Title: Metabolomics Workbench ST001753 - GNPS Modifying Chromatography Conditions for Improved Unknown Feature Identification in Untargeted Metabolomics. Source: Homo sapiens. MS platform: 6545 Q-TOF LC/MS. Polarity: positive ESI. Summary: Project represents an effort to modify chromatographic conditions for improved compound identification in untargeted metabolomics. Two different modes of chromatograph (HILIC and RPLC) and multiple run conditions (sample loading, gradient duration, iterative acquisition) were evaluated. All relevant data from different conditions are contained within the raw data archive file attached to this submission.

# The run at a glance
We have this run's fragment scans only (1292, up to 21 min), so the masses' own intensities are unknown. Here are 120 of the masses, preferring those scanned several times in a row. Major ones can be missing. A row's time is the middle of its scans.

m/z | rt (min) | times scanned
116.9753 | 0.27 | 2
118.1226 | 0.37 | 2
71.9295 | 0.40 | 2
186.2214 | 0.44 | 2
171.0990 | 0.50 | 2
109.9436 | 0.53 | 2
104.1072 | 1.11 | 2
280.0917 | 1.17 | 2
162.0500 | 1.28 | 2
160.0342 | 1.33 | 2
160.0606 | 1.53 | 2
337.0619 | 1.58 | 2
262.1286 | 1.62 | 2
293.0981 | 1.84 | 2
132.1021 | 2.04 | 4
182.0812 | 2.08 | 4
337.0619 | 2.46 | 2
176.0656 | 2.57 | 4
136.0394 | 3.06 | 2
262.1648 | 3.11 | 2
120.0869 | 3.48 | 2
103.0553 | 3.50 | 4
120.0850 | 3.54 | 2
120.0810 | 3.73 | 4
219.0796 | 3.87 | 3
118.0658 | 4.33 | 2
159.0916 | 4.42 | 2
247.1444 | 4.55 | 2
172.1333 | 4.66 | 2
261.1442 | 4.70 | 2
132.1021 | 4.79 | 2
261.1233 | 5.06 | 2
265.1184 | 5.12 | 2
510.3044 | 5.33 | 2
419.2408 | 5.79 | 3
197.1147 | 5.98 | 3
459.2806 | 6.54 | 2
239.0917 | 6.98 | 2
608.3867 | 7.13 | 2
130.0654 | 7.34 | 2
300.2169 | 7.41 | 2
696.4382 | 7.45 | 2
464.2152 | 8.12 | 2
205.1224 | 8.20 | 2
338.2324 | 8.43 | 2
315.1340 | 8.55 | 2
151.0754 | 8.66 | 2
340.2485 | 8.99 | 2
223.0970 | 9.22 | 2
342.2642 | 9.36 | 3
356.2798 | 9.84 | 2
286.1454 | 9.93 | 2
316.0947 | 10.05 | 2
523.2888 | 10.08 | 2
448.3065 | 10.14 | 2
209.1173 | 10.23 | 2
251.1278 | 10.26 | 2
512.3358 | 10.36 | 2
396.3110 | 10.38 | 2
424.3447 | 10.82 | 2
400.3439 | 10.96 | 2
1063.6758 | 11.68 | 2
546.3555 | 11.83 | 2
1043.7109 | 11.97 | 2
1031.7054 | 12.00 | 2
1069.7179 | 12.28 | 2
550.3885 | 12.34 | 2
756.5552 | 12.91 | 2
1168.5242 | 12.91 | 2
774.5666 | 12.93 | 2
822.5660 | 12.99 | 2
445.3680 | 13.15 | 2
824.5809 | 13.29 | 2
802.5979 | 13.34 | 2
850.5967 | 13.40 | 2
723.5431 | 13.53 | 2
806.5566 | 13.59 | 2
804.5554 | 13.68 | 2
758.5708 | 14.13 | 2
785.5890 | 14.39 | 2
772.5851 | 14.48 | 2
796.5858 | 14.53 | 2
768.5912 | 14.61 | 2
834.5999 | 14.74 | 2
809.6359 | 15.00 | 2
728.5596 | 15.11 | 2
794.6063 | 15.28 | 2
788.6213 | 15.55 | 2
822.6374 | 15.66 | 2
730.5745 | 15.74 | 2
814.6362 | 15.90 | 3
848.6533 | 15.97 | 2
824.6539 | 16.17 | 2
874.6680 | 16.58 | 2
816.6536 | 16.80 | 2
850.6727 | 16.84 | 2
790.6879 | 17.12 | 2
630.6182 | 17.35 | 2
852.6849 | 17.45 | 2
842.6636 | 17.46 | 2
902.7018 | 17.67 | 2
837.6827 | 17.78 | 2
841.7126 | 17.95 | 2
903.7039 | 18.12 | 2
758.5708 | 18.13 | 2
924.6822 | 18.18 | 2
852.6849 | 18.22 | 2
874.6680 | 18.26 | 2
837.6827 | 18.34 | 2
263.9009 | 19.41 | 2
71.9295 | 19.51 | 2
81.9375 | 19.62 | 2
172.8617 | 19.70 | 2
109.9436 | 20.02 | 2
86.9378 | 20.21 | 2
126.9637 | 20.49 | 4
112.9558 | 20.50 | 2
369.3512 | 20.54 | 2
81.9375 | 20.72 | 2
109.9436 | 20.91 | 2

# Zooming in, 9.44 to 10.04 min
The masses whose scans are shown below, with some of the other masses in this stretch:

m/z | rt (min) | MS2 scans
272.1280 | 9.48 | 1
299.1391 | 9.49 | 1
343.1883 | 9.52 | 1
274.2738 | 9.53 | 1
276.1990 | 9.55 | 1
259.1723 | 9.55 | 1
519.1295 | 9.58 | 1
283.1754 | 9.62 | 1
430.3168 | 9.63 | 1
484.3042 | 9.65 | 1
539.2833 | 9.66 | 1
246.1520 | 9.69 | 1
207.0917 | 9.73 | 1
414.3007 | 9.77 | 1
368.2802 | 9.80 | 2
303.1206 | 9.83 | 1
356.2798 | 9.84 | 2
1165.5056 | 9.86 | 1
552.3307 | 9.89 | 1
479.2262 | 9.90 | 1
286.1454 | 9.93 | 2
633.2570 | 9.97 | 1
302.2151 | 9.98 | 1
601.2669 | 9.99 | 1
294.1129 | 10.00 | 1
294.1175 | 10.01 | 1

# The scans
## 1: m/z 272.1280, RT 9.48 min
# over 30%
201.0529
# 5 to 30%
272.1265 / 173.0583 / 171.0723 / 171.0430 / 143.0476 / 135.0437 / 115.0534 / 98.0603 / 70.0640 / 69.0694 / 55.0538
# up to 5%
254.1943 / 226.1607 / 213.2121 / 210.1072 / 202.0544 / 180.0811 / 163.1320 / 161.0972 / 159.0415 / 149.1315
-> Low-mass fragments fit 115.0534 C9H7+, 98.0603 C5H8NO+, 70.0640 C4H8N+, 69.0694 C5H9+, 55.0538 C4H7+.

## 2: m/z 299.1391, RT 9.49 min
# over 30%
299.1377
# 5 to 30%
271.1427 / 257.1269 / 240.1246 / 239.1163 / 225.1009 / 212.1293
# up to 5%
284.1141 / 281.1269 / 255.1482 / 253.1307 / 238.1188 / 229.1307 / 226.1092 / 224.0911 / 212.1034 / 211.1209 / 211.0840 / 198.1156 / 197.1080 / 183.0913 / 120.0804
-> Best ion formula, uncertain: C17H19N2O3+. This scan alone may not settle the call.
Fragment ions:
299.1377 = C17H19N2O3+ precursor
284.1141 = C16H16N2O3+•
281.1269 = C17H17N2O2+ (loss of H2O)
271.1427 = C16H19N2O2+ (loss of CO)
257.1269 = C15H17N2O2+ (loss of C2H2O)
255.1482 = C16H19N2O+ (loss of CO2)
240.1246 = C15H16N2O+•
239.1163 = C15H15N2O+ (loss of C2H4O2)
226.1092 = C14H14N2O+•
225.1009 = C14H13N2O+ (loss of C3H6O2)
212.1293 = C14H16N2+•
198.1156 = C13H14N2+•
197.1080 = C13H13N2+
183.0913 = C12H11N2+
120.0804 = C8H10N+

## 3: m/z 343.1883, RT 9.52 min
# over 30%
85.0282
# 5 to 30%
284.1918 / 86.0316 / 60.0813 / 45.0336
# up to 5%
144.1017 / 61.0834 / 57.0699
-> Low-mass fragments fit 85.0282 C4H5O2+, 60.0813 C3H10N+, 45.0336 C2H5O+. Often a marker: 85.0282 (the acylcarnitine marker); isomers are possible.

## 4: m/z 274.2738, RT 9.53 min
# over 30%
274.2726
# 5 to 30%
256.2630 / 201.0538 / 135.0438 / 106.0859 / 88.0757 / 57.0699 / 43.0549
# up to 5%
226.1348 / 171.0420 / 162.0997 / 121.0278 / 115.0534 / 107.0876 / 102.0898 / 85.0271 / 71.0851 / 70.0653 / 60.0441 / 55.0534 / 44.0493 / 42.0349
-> The ion is C16H36NO2+.
Fragment ions:
274.2726 = C16H36NO2+ precursor
256.2630 = C16H34NO+ (loss of H2O)
71.0851 = C5H11+
57.0699 = C4H9+
55.0534 = C4H7+
43.0549 = C3H7+

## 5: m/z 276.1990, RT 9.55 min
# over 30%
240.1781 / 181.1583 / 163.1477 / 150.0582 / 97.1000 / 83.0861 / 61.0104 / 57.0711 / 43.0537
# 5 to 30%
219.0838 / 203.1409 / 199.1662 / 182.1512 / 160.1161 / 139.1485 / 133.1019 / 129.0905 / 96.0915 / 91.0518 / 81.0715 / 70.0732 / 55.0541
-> Precursor loses 2 H2O to 240.1781. Low-mass fragments fit 139.1485 C10H19+, 83.0861 C6H11+, 55.0541 C4H7+, 43.0537 C3H7+. Formula candidates: C14H30NO2S+ 0.30.

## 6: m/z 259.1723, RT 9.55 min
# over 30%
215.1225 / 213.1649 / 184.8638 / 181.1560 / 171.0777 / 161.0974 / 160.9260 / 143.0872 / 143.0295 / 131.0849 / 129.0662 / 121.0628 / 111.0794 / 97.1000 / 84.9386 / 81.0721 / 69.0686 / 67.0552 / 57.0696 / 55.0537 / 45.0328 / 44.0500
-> Low-mass fragments fit 57.0696 C4H9+, 55.0537 C4H7+, 45.0328 C2H5O+, 44.0500 C2H6N+.

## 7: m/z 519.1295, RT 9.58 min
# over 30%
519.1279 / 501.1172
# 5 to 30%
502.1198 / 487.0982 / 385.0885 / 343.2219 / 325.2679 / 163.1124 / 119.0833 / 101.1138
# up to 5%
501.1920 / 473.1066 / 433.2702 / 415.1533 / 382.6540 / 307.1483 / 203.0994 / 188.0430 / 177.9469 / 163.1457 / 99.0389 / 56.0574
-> Precursor loses H2O to 501.1172. Low-mass fragments fit 163.1124 C11H15O+. Formula candidates: C26H24NaO10+ 0.23.

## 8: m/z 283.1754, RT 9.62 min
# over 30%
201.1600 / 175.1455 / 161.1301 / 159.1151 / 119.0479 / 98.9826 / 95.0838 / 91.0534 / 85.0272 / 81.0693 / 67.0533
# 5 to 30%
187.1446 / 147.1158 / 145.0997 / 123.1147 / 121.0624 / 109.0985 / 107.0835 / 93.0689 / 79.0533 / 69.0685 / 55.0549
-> Low-mass fragments fit 147.1158 C11H15+, 93.0689 C7H9+, 91.0534 C7H7+, 81.0693 C6H9+, 79.0533 C6H7+, 67.0533 C5H7+, 55.0549 C4H7+. Often a marker: 91.0534 (benzyl or tropylium); isomers are possible.

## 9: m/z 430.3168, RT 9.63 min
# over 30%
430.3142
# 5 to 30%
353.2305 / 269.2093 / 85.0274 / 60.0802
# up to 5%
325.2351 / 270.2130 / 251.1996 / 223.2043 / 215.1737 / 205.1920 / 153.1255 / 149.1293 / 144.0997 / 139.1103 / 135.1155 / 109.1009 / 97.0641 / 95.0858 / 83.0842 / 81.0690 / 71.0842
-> acylcarnitine; CAR 16:1;O2; C23H43NO6; [M+H]+.
Fragment ions:
430.3142 = C23H44NO6+ precursor
353.2305 = C20H33O5+
325.2351 = C19H33O4+
269.2093 = C16H29O3+
251.1996 = C16H27O2+
223.2043 = C15H27O+
109.1009 = C8H13+
95.0858 = C7H11+
85.0274 = C4H5O2+
81.0690 = C6H9+
60.0802 = C3H10N+

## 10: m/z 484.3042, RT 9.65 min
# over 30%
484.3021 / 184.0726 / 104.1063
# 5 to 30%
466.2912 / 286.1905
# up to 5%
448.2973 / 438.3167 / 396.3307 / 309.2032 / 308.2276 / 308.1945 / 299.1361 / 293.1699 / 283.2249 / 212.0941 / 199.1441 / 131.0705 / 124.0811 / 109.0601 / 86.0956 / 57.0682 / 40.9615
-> A weak lead: LPC 14:0;O, C22H46NO8P, [M+H]+.
Fragment ions:
484.3021 = C22H47NO8P+ precursor
466.2912 = C22H45NO7P+ (loss of H2O)
283.2249 = C17H31O3+
184.0726 = C5H15NO4P+
104.1063 = C5H14NO+
86.0956 = C5H12N+

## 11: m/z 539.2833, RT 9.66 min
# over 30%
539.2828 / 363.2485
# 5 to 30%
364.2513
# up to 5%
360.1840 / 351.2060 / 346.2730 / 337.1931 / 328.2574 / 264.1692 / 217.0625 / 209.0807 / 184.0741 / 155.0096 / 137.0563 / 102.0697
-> Best ion formula, uncertain: C26H44NaO10+.
Fragment ions:
539.2828 = C26H44NaO10+ precursor
363.2485 = C20H36NaO4+

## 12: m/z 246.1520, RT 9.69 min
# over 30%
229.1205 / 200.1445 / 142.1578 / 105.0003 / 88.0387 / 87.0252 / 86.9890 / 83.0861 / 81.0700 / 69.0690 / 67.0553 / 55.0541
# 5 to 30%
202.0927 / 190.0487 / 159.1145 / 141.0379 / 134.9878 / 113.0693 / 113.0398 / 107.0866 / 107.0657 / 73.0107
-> Tentatively 2-octyl-1,3-thiazolidine-4-carboxylic acid, CCCCCCCCC1NC(C(=O)O)CS1 (C12H23NO2S, [M+H]+).
Ranked candidates for C12H23NO2S [M+H]+:
2-octyl-1,3-thiazolidine-4-carboxylic acid, CCCCCCCCC1NC(C(=O)O)CS1, p=66%
not listed, p=34%
Fragment ions:
105.0003 = C3H5O2S+
88.0387 = C3H6NO2+
87.0252 = C4H7S+
86.9890 = C3H3OS+
83.0861 = C6H11+
81.0700 = C6H9+
73.0107 = C3H5S+
69.0690 = C5H9+
55.0541 = C4H7+

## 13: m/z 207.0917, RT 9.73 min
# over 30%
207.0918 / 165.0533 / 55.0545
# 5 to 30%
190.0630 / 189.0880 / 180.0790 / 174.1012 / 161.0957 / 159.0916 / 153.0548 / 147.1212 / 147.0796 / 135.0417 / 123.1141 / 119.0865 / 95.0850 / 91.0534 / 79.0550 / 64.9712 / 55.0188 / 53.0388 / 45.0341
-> Best ion formula, uncertain: C14H11N2+. This spectrum alone may not be enough to confirm it.

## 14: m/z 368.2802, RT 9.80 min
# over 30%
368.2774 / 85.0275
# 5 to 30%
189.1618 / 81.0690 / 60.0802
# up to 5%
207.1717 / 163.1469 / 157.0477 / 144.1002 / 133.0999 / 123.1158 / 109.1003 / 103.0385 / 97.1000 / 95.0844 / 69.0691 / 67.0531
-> CAR 14:2, C21H37NO4, [M+H]+; acylcarnitine by its class-specific fragments. The chain is known only by its carbons and double bonds.
Fragment ions:
368.2774 = C21H38NO4+ precursor
123.1158 = C9H15+
85.0275 = C4H5O2+
81.0690 = C6H9+
60.0802 = C3H10N+

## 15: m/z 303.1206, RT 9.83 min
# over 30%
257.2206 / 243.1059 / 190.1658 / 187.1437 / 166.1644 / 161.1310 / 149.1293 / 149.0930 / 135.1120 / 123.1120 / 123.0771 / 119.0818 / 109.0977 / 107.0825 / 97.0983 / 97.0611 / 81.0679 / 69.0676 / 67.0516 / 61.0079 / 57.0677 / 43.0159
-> Best ion formula, uncertain: C15H20NaO5+.

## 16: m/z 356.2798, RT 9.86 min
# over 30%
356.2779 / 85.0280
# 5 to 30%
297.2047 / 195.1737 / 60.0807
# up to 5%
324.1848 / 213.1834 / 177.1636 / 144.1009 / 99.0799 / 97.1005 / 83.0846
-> acylcarnitine; CAR 13:1; C20H37NO4; [M+H]+. Double-bond position and branching are not determined.
Fragment ions:
356.2779 = C20H38NO4+ precursor
297.2047 = C17H29O4+ (loss of C3H9N)
195.1737 = C13H23O+
97.1005 = C7H13+
85.0280 = C4H5O2+
60.0807 = C3H10N+

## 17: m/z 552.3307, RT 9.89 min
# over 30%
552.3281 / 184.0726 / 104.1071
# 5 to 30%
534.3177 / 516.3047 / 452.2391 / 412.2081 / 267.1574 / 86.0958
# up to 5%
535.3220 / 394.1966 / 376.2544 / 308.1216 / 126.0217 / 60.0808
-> A weak lead: LPC 18:2;O2, C26H50NO9P, [M+H]+.
Fragment ions:
552.3281 = C26H51NO9P+ precursor
534.3177 = C26H49NO8P+ (loss of H2O)
516.3047 = C26H47NO7P+ (loss of 2 H2O)
452.2391 = C20H39NO8P+
412.2081 = C17H35NO8P+
267.1574 = C15H23O4+
184.0726 = C5H15NO4P+
104.1071 = C5H14NO+
86.0958 = C5H12N+

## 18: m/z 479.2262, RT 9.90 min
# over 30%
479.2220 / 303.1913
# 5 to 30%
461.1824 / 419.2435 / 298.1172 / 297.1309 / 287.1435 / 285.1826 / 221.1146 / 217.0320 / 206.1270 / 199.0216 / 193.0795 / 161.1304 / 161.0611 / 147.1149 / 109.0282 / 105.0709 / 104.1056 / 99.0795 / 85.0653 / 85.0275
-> Best ion formula, uncertain: C23H36NaO9+.
Fragment ions:
479.2220 = C23H36NaO9+ precursor
303.1913 = C17H28NaO3+
297.1309 = C13H22NaO6+
285.1826 = C17H26NaO2+
221.1146 = C11H18NaO3+
217.0320 = C6H10NaO7+
199.0216 = C6H8NaO6+
109.0282 = C6H5O2+
99.0795 = C6H11O+
85.0653 = C5H9O+
85.0275 = C4H5O2+

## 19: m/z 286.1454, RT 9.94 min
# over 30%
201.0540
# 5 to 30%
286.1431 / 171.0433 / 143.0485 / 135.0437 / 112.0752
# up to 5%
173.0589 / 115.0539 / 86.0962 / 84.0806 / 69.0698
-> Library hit: Piperine; C17H19NO3; [M+H]+; O=C(C=CC=Cc1ccc2c(c1)OCO2)N1CCCCC1.
Fragment ions:
286.1431 = C17H20NO3+ precursor
201.0540 = C12H9O3+ (piece *C(=O)C=CC=Cc1ccc2c(c1)OCO2)
173.0589 = C11H9O2+ (piece *C=CC=Cc1ccc2c(c1)OCO2)
171.0433 = C11H7O2+
143.0485 = C10H7O+
135.0437 = C8H7O2+
115.0539 = C9H7+
112.0752 = C6H10NO+ (piece *C(=O)N1CCCCC1)
86.0962 = C5H12N+ (piece *N1CCCCC1)
84.0806 = C5H10N+ tetrahydropyridinium (piperidine type)
69.0698 = C5H9+

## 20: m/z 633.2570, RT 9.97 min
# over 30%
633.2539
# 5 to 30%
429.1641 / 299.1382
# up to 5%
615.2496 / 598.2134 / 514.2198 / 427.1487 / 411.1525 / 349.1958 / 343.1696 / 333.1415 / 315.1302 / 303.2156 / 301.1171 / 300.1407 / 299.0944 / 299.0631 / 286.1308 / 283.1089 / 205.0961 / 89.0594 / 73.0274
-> Best ion formula, uncertain: C33H37N4O9+.
Fragment ions:
633.2539 = C33H37N4O9+ precursor
429.1641 = C22H25N2O7+
427.1487 = C22H23N2O7+
315.1302 = C12H19N4O6+
301.1171 = C16H17N2O4+
299.1382 = C17H19N2O3+
283.1089 = C16H15N2O3+
205.0961 = C11H13N2O2+
73.0274 = C3H5O2+

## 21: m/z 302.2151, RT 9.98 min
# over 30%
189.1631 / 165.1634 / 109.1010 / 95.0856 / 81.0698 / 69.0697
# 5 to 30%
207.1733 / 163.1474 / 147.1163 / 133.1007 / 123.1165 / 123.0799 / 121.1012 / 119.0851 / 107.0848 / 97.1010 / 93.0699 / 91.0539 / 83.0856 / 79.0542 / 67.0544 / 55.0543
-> Best ion formula, uncertain: C16H32NO2S+.
Fragment ions:
207.1733 = C14H23O+
189.1631 = C14H21+
165.1634 = C12H21+
163.1474 = C12H19+
147.1163 = C11H15+
133.1007 = C10H13+
123.1165 = C9H15+
123.0799 = C8H11O+
121.1012 = C9H13+
119.0851 = C9H11+
109.1010 = C8H13+
107.0848 = C8H11+
97.1010 = C7H13+
95.0856 = C7H11+
93.0699 = C7H9+
91.0539 = C7H7+
83.0856 = C6H11+
81.0698 = C6H9+
79.0542 = C6H7+
69.0697 = C5H9+
67.0544 = C5H7+
55.0543 = C4H7+

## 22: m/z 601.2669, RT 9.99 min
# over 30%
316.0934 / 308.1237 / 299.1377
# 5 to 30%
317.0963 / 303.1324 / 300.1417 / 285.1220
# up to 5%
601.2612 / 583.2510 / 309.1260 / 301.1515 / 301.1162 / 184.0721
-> Best ion formula, uncertain: C33H37N4O7+. Class: Tetrapyrroles and derivatives.
Fragment ions:
601.2612 = C33H37N4O7+ precursor
316.0934 = C15H14N3O5+
308.1237 = C14H18N3O5+
303.1324 = C16H19N2O4+
299.1377 = C17H19N2O3+
285.1220 = C16H17N2O3+

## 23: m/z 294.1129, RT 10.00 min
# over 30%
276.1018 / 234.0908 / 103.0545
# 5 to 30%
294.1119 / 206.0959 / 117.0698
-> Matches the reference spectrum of oxaprozin. Formula C18H15NO3, ion [M+H]+, structure O=C(O)CCc1nc(-c2ccccc2)c(-c2ccccc2)o1.
Fragment ions:
294.1119 = C18H16NO3+ precursor
276.1018 = C18H14NO2+ (loss of H2O)
234.0908 = C16H12NO+ (piece *Cc1nc(-c2ccccc2)c(-c2ccccc2)o1)
206.0959 = C15H12N+ (loss of C3H4O3)
117.0698 = C9H9+
103.0545 = C8H7+

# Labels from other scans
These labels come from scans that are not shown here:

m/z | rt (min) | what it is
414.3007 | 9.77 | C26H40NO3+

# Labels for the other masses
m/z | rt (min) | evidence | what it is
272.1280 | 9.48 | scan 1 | unlabelled
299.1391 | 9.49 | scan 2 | tentatively C17H19N2O3+
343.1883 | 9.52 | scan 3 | unlabelled
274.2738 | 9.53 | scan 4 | C16H36NO2+
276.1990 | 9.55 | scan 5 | unlabelled
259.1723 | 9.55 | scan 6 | unlabelled
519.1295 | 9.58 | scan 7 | unlabelled
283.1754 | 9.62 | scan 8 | unlabelled
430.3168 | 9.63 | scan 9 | CAR 16:1;O2, C23H43NO6 [M+H]+
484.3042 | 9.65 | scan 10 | tentatively LPC 14:0;O, C22H46NO8P [M+H]+
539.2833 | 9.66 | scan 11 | tentatively C26H44NaO10+
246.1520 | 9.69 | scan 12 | tentatively 2-octyl-1,3-thiazolidine-4-carboxylic acid, C12H23NO2S [M+H]+
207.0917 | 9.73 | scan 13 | tentatively C14H11N2+
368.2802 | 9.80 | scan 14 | CAR 14:2, C21H37NO4 [M+H]+
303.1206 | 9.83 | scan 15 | tentatively C15H20NaO5+
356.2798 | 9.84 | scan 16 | CAR 13:1, C20H37NO4 [M+H]+
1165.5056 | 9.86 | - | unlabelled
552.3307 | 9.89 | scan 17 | tentatively LPC 18:2;O2, C26H50NO9P [M+H]+
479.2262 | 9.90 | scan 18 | tentatively C23H36NaO9+
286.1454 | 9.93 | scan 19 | putatively Piperine, C17H19NO3 [M+H]+
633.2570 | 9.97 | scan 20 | tentatively C33H37N4O9+
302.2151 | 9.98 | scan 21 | tentatively C16H32NO2S+
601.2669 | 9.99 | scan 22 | tentatively C33H37N4O7+
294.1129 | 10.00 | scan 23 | putatively oxaprozin, C18H15NO3 [M+H]+
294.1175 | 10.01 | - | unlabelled